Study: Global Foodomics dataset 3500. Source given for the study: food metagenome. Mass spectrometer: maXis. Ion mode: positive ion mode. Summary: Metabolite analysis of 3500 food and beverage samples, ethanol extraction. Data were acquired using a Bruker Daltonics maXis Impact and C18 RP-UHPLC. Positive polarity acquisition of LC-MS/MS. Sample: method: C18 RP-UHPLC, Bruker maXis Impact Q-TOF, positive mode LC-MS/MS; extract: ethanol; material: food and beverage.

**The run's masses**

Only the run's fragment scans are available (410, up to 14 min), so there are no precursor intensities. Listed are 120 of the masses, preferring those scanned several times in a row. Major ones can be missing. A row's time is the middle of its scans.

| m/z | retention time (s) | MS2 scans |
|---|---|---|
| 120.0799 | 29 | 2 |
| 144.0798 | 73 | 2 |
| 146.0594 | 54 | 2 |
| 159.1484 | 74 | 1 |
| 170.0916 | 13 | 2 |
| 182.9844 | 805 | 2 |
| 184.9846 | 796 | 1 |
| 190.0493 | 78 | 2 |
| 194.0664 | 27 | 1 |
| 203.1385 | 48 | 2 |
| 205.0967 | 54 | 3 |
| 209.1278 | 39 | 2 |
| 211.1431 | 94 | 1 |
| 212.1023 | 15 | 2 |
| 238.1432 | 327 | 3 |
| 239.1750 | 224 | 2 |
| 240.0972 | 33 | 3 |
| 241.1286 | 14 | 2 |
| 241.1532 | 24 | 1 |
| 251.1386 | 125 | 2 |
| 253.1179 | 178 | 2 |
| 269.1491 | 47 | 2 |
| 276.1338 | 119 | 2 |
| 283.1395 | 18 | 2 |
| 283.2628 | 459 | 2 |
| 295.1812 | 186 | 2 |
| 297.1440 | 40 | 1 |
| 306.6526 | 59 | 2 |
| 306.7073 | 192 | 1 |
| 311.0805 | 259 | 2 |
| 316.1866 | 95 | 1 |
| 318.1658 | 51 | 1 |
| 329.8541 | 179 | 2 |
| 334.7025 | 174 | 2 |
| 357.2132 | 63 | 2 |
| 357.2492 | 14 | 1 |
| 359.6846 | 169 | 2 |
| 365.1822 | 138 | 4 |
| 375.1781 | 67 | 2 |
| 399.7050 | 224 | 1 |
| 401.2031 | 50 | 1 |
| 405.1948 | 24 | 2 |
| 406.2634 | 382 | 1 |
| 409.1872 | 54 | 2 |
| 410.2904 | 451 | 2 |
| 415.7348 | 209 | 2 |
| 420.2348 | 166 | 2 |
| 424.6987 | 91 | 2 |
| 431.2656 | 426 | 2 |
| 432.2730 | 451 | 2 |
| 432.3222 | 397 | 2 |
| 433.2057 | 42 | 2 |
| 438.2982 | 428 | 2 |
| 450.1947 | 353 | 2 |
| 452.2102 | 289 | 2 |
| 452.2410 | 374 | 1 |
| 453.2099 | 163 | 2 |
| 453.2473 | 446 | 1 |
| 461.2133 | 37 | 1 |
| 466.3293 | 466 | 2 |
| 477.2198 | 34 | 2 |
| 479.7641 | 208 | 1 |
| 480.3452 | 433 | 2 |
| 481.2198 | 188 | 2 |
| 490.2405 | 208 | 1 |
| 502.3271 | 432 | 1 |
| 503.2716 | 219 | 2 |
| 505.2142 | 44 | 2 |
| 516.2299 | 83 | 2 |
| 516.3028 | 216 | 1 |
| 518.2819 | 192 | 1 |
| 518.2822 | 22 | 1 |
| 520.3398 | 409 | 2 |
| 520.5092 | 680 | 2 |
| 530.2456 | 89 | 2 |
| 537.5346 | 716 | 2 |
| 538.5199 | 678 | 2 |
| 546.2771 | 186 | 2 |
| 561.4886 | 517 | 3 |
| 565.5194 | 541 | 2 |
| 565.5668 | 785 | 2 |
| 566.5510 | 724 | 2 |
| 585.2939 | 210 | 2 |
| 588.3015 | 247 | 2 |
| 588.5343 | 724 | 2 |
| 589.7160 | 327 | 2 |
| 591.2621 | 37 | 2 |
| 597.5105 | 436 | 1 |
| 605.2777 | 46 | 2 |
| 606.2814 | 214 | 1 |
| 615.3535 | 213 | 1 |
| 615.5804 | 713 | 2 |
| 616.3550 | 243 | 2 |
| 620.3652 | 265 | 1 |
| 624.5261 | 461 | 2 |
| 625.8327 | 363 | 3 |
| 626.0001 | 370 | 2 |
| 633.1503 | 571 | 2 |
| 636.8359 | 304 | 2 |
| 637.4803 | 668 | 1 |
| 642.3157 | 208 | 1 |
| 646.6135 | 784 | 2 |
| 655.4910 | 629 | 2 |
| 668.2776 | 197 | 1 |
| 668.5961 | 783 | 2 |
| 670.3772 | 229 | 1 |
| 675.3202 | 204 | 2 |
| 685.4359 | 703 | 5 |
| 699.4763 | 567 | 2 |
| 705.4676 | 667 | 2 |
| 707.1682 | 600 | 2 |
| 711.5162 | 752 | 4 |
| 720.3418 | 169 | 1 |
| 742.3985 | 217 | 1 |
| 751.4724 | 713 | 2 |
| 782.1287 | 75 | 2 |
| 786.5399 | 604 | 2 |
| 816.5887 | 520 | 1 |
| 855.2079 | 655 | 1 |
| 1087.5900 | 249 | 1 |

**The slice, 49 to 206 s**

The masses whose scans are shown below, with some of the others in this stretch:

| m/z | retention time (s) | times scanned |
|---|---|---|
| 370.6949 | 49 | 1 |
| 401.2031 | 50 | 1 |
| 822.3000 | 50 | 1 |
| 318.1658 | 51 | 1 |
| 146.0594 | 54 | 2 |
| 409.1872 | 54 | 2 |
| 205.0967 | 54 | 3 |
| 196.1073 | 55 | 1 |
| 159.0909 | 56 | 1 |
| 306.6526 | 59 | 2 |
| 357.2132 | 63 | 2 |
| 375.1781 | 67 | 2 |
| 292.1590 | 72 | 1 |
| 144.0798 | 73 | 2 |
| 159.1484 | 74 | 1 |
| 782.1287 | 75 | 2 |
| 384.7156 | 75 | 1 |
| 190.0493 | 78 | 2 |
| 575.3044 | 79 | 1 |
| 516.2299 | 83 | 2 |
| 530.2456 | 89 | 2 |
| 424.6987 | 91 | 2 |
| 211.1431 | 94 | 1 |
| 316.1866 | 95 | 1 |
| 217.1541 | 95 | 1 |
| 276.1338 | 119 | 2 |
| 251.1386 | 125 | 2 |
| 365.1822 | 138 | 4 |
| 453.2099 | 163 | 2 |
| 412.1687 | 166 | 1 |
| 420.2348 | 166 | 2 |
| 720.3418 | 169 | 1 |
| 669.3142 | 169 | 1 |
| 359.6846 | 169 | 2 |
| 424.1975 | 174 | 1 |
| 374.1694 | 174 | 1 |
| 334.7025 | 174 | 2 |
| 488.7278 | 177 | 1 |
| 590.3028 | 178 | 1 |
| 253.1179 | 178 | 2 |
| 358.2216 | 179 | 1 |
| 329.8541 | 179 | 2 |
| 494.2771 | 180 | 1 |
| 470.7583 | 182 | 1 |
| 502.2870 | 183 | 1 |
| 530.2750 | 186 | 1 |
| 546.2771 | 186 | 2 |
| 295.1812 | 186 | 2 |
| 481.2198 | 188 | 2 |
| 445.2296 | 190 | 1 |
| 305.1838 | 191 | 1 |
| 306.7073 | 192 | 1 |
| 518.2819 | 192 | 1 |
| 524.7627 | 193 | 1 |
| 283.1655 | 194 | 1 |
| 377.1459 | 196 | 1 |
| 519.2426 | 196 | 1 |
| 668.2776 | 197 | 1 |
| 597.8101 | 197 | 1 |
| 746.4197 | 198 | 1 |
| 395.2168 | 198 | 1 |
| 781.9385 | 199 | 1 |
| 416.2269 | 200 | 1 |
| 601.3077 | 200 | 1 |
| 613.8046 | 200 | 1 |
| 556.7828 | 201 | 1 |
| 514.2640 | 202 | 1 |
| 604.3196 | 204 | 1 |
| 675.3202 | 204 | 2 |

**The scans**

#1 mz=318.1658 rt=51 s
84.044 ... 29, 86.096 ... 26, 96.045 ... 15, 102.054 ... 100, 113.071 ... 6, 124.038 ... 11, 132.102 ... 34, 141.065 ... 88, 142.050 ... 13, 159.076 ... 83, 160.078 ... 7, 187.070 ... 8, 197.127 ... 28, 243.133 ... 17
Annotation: C13H24N3O6+; most likely C13H23N3O6 as [M+H]+. No structure assigned. Confidence 0.99.
Structure candidates for C13H23N3O6 [M+H]+, most likely first:
- Gly-Glu-Leu, CC(C)CC(NC(=O)C(CCC(=O)O)NC(=O)CN)C(=O)O, p=12%
- Gly-Glu-Ile, CCC(C)C(NC(=O)C(CCC(=O)O)NC(=O)CN)C(=O)O, p=8%
- something else, p=80%
Peaks:
- 243.133 = C11H19N2O4+
- 197.127 = C10H17N2O2+
- 187.070 = C7H11N2O4+
- 159.076 = C6H11N2O3+
- 142.050 = C6H8NO3+
- 141.065 = C6H9N2O2+
- 132.102 = C6H14NO2+
- 113.071 = C5H9N2O+
- 102.054 = C4H8NO2+
- 96.045 = C5H6NO+
- 86.096 = C5H12N+
- 84.044 = C4H6NO+

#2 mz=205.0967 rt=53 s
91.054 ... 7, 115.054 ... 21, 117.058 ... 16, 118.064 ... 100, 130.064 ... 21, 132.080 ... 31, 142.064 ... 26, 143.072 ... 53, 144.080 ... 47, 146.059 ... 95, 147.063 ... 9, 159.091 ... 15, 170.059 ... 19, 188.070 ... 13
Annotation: [M+H]+ of Tryptophan (C11H12N2O2); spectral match. C(=O)(O)C(N)Cc1c[nH]c2ccccc12.
Peaks:
- 188.070 = C11H10NO2+
- 170.059 = C11H8NO+
- 159.091 = C10H11N2+ tryptophan immonium
- 146.059 = C9H8NO+
- 144.080 = C10H10N+
- 143.072 = C10H9N+•
- 142.064 = C10H8N+
- 132.080 = C9H10N+ (*Cc1c[nH]c2ccccc12)
- 130.064 = C9H8N+ indolylmethyl (quinolinium)
- 118.064 = C8H8N+ (*c1c[nH]c2ccccc12)
- 115.054 = C9H7+
- 91.054 = C7H7+

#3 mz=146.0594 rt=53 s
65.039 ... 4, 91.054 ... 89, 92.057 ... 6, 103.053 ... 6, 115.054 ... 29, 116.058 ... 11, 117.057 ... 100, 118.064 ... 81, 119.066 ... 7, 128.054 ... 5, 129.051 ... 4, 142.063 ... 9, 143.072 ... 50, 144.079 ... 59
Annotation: The ion is C9H8NO+. Confidence 1.00. Likely class: Indoles and derivatives. Possibly formed in the source.
Peaks:
- 118.064 = C8H8N+
- 117.057 = C8H7N+•
- 103.053 = C8H7+
- 91.054 = C7H7+
- 65.039 = C5H5+

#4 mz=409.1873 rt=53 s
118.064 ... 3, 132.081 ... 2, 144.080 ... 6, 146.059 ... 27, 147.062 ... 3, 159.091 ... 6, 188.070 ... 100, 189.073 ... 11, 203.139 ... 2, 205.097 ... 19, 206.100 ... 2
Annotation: The ion is C22H25N4O4+. Confidence 0.99. Likely class: Indoles and derivatives.
Peaks:
- 205.097 = C11H13N2O2+
- 188.070 = C11H10NO2+
- 159.091 = C10H11N2+
- 146.059 = C9H8NO+
- 144.080 = C10H10N+

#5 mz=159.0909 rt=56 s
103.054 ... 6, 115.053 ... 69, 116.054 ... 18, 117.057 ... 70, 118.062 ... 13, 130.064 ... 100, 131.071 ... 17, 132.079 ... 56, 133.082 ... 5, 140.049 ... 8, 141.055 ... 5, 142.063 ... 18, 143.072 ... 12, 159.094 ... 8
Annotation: C10H11N2+; most likely C10H10N2 as [M+H]+. No structure assigned. Confidence 0.94. Likely class: Indoles and derivatives.
Structure candidates for C10H10N2 [M+H]+, most likely first:
- 1,2,3,4-tetrahydropyrrolo[2,3-b]indole, c1ccc2c3c([nH]c2c1)NCC3, p=39%
- 3-(aziridin-2-yl)-1H-indole, c1ccc2c(C3CN3)c[nH]c2c1, p=10%
- 2-(1H-indol-3-yl)ethanimine, N=CCc1c[nH]c2ccccc12, p=6%
- something else, p=45%
Peaks:
- 143.072 = C10H9N+•
- 130.064 = C9H8N+
- 117.057 = C8H7N+•
- 115.053 = C9H7+
- 103.054 = C8H7+

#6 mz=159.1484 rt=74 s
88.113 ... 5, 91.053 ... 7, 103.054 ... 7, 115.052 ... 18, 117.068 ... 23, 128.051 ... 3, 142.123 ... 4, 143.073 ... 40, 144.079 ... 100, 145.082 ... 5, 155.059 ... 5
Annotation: Not annotated.

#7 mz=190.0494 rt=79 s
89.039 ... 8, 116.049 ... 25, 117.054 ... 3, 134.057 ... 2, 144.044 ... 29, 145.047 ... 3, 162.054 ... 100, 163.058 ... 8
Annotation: [M+H]+ of Kynurenic acid (C10H7NO3); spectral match. O=C(O)c1cc(=O)c2ccccc2[nH]1 Could also be 1-oxo-1,2-dihydroisoquinoline-3-carboxylic acid (O=C(O)c1cc2ccccc2c(=O)[nH]1). Compound class: Organoheterocyclic compounds / Quinolines and derivatives.
Peaks:
- 162.054 = C9H8NO2+
- 144.044 = C9H6NO+
- 116.049 = C8H6N+
- 89.039 = C7H5+

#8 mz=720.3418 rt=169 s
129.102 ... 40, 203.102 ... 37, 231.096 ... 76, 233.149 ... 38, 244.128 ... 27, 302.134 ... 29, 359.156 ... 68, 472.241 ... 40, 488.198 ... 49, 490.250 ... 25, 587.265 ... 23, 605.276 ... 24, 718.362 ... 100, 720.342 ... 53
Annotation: Low-mass fragments fit 129.102 C6H13N2O+.

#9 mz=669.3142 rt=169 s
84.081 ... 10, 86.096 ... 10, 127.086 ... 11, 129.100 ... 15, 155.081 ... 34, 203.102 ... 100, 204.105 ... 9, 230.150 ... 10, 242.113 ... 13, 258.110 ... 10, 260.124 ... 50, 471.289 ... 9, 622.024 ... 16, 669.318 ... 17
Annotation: Low-mass fragments fit 155.081 C7H11N2O2+, 127.086 C6H11N2O+, 86.096 C5H12N+, 84.081 C5H10N+.

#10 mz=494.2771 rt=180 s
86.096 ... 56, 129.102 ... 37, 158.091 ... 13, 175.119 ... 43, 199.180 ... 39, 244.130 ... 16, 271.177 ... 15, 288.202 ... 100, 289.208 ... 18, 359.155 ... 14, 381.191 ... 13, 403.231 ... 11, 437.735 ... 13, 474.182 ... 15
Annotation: Low-mass fragments fit 158.091 C6H12N3O2+, 129.102 C6H13N2O+, 86.096 C5H12N+.

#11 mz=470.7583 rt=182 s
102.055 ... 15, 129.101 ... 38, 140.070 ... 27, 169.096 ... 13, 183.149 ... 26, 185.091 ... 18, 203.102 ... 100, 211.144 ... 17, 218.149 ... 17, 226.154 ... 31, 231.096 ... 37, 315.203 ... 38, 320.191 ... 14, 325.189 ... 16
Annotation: Low-mass fragments fit 169.096 C8H13N2O2+, 140.070 C7H10NO2+, 102.055 C4H8NO2+.

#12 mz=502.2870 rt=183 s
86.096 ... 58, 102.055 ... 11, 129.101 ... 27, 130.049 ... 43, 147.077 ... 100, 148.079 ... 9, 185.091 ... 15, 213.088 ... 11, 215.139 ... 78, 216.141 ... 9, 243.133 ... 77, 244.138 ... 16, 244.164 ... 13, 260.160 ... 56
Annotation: The ion is C22H40N5O8+. Confidence 0.99.
Peaks:
- 260.160 = C11H22N3O4+
- 244.164 = C11H22N3O3+
- 243.133 = C11H19N2O4+
- 215.139 = C10H19N2O3+
- 185.091 = C8H13N2O3+
- 147.077 = C5H11N2O3+
- 130.049 = C5H8NO3+
- 129.101 = C6H13N2O+
- 102.055 = C4H8NO2+
- 86.096 = C5H12N+

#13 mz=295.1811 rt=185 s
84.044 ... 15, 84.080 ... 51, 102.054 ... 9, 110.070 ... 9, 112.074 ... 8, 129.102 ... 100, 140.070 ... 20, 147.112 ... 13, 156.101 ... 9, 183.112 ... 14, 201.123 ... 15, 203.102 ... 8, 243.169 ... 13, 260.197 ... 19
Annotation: Low-mass fragments fit 147.112 C6H15N2O2+, 129.102 C6H13N2O+, 102.054 C4H8NO2+, 84.080 C5H10N+, 84.044 C4H6NO+. Formula candidates: C19H23N2O+, score 0.08.

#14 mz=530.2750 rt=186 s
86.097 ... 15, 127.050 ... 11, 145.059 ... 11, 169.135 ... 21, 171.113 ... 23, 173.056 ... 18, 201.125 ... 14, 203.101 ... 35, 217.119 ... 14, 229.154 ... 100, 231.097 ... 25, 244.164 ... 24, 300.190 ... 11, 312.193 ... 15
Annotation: Low-mass fragments fit 127.050 C5H7N2O2+.

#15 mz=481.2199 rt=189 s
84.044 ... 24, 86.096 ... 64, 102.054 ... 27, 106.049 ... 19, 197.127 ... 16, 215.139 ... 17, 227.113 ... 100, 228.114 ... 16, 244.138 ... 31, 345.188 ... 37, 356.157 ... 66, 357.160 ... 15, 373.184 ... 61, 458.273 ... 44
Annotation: Low-mass fragments fit 106.049 C3H8NO3+, 86.096 C5H12N+, 84.044 C4H6NO+.

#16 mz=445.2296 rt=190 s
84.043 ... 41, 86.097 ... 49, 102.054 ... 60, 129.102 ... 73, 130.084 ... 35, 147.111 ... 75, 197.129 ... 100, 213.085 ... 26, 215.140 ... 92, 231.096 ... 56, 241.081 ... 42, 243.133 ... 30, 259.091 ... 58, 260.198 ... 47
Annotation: Low-mass fragments fit 129.102 C6H13N2O+, 102.054 C4H8NO2+.

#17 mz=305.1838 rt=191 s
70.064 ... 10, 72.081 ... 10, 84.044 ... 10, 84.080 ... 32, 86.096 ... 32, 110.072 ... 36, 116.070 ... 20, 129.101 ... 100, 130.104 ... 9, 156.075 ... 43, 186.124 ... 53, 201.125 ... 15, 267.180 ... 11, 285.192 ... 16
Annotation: Low-mass fragments fit 116.070 C5H10NO2+, 86.096 C5H12N+, 84.080 C5H10N+, 84.044 C4H6NO+, 72.081 C4H10N+, 70.064 C4H8N+.

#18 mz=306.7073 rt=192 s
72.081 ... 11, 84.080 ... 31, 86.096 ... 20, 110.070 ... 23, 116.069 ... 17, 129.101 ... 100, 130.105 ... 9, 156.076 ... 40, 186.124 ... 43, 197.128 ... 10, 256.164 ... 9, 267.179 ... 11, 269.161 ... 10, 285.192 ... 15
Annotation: Low-mass fragments fit 86.096 C5H12N+, 84.080 C5H10N+, 72.081 C4H10N+.

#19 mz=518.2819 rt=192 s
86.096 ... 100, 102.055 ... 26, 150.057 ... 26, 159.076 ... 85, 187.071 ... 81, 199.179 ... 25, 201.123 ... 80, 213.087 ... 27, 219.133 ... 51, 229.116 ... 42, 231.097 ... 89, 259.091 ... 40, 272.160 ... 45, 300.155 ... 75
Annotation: Ion formula probably C22H40N5O9+. The call may need more than this one scan. Confidence 0.55.
Peaks:
- 300.155 = C13H22N3O5+
- 272.160 = C12H22N3O4+
- 259.091 = C10H15N2O6+
- 231.097 = C9H15N2O5+
- 229.116 = C8H15N5O3+•
- 219.133 = C9H19N2O4+
- 213.087 = C9H13N2O4+
- 201.123 = C9H17N2O3+
- 199.179 = C11H23N2O+
- 187.071 = C7H11N2O4+
- 159.076 = C6H11N2O3+
- 102.055 = C4H8NO2+
- 86.096 = C5H12N+

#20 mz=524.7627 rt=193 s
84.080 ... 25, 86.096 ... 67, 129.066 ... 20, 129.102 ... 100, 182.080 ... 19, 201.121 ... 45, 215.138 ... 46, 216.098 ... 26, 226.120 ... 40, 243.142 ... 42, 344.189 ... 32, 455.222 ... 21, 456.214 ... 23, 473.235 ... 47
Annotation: Low-mass fragments fit 129.102 C6H13N2O+, 129.066 C5H9N2O2+, 86.096 C5H12N+, 84.080 C5H10N+.

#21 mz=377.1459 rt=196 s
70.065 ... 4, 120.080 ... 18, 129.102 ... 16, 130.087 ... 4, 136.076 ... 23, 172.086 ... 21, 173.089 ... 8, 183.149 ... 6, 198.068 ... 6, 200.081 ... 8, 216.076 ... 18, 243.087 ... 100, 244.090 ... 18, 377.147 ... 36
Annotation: Likely Riboflavin, Cc1cc2nc3c(=O)[nH]c(=O)nc-3n(CC(O)C(O)C(O)CO)c2cc1C (C17H20N4O6, [M+H]+). Confidence 0.90. Likely class: Pteridines and derivatives.
Structure candidates for C17H20N4O6 [M+H]+, most likely first:
- Riboflavin, Cc1cc2nc3c(=O)[nH]c(=O)nc-3n(CC(O)C(O)C(O)CO)c2cc1C, p=90%
- something else, p=10%
Peaks:
- 377.147 = C17H21N4O6+ precursor
- 243.087 = C12H11N4O2+ (*n1c2nc(=O)[nH]c(=O)c-2nc2cc(C)c(C)cc21)
- 216.076 = C11H10N3O2+
- 200.081 = C11H10N3O+
- 172.086 = C10H10N3+
- 136.076 = C8H10NO+
- 129.102 = C6H13N2O+
- 120.080 = C8H10N+
- 70.065 = C4H8N+

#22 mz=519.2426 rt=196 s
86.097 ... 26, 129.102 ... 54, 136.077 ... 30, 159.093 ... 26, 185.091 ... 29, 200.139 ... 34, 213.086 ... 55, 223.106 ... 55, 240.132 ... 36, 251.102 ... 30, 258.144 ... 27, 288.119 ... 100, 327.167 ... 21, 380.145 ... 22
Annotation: Low-mass fragments fit 129.102 C6H13N2O+.

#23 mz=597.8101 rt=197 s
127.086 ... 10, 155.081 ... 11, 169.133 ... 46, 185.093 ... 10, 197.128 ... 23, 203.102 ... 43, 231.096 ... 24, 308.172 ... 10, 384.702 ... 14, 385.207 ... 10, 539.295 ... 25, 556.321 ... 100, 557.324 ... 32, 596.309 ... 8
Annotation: Low-mass fragments fit 169.133 C9H17N2O+, 155.081 C7H11N2O2+, 127.086 C6H11N2O+.

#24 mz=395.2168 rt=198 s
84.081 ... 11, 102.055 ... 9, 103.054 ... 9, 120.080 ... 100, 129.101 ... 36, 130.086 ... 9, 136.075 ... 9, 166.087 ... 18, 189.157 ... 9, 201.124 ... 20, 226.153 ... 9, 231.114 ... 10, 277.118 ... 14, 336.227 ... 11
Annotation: Low-mass fragments fit 130.086 C6H12NO2+, 120.080 C8H10N+, 103.054 C8H7+, 102.055 C4H8NO2+, 84.081 C5H10N+.

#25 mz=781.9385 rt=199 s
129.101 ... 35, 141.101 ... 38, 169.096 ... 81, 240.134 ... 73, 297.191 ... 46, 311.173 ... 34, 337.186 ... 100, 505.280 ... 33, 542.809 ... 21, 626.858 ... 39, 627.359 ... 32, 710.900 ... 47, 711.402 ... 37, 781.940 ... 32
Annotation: Low-mass fragments fit 169.096 C8H13N2O2+.

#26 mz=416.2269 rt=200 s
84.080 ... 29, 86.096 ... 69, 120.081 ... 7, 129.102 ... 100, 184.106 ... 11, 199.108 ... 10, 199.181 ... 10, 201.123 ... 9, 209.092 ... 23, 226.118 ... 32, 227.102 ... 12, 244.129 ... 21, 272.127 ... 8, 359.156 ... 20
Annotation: Ion formula probably C20H34NO8+. This scan alone may not settle the call.

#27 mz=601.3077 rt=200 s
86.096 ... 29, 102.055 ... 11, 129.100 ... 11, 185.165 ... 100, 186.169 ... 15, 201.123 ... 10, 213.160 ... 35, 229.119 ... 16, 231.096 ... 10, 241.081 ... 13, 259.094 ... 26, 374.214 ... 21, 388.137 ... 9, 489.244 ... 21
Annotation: Low-mass fragments fit 102.055 C4H8NO2+, 86.096 C5H12N+.

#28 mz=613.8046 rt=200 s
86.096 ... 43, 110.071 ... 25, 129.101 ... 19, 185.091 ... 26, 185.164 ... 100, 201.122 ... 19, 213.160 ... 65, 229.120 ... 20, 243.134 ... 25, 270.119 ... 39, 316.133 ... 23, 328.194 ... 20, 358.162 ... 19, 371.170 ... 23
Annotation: Low-mass fragments fit 86.096 C5H12N+.

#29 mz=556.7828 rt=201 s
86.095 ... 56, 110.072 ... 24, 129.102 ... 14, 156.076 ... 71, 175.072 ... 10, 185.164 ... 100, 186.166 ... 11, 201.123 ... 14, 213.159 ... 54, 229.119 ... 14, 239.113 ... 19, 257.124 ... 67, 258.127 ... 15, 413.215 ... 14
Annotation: Low-mass fragments fit 156.076 C6H10N3O2+, 129.102 C6H13N2O+, 86.095 C5H12N+.

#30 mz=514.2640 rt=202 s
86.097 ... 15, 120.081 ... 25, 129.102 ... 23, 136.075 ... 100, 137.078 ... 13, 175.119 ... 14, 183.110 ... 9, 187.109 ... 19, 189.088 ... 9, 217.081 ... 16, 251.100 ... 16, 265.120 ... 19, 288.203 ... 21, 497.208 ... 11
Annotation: Low-mass fragments fit 129.102 C6H13N2O+, 120.081 C8H10N+, 86.097 C5H12N+.

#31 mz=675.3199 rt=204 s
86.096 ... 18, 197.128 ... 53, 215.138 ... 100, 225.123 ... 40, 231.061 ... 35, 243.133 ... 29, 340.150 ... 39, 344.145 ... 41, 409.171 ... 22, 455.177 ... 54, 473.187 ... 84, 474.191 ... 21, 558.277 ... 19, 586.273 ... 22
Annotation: C28H47N6O13+; most likely C28H46N6O13 as [M+H]+. No structure assigned. Confidence 0.98.
Peaks:
- 409.171 = C18H25N4O7+
- 344.145 = C14H22N3O7+
- 340.150 = C15H22N3O6+
- 243.133 = C11H19N2O4+
- 225.123 = C11H17N2O3+
- 215.138 = C10H19N2O3+
- 197.128 = C10H17N2O2+
- 86.096 = C5H12N+

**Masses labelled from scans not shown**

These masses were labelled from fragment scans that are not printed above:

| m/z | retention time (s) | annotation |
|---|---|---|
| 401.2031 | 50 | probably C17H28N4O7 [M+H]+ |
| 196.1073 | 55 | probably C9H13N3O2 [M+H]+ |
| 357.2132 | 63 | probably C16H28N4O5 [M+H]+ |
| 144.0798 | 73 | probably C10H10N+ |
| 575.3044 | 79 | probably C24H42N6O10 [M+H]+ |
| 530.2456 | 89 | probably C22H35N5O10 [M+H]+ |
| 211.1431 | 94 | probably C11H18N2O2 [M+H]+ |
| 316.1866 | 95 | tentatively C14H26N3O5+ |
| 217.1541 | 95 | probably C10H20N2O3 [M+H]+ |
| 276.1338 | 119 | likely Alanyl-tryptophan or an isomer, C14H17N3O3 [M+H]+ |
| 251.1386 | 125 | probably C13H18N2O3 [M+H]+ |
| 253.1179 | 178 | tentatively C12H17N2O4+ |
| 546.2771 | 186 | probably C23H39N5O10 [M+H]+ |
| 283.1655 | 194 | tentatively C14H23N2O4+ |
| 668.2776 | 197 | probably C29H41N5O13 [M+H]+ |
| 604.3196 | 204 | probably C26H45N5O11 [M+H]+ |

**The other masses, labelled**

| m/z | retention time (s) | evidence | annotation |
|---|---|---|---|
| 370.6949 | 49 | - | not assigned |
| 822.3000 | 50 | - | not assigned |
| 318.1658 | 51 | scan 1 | probably C13H23N3O6 [M+H]+ |
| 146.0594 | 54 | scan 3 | C9H8NO+ |
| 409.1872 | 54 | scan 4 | C22H25N4O4+ |
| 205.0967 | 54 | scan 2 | putatively Tryptophan, C11H12N2O2 [M+H]+ |
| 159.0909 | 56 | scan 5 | probably C10H10N2 [M+H]+ |
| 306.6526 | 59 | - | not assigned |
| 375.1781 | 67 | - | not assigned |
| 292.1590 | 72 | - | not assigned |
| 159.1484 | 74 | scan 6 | not assigned |
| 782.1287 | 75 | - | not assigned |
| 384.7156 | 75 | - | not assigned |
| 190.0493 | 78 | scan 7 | putatively Kynurenic acid or an isomer, C10H7NO3 [M+H]+ |
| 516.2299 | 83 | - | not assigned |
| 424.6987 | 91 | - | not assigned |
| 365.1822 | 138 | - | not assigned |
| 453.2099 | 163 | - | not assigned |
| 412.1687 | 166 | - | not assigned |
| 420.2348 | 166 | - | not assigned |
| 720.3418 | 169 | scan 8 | not assigned |
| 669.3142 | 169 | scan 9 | not assigned |
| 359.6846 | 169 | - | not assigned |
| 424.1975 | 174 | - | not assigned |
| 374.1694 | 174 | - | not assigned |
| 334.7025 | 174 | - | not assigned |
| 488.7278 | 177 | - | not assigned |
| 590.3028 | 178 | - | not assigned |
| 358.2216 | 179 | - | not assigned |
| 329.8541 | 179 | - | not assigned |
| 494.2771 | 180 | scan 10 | not assigned |
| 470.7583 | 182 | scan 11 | not assigned |
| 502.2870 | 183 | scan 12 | C22H40N5O8+ |
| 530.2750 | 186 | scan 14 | not assigned |
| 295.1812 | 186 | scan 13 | not assigned |
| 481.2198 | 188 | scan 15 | not assigned |
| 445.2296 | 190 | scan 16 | not assigned |
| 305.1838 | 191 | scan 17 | not assigned |
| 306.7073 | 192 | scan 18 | not assigned |
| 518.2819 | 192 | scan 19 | tentatively C22H40N5O9+ |
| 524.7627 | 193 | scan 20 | not assigned |
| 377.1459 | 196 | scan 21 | likely Riboflavin, C17H20N4O6 [M+H]+ |
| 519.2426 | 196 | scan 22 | not assigned |
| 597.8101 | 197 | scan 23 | not assigned |
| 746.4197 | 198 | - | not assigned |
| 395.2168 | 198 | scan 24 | not assigned |
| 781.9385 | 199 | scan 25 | not assigned |
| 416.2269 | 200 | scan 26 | tentatively C20H34NO8+ |
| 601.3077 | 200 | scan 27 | not assigned |
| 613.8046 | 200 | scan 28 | not assigned |
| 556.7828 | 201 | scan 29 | not assigned |
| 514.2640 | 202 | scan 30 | not assigned |
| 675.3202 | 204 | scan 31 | probably C28H46N6O13 [M+H]+ |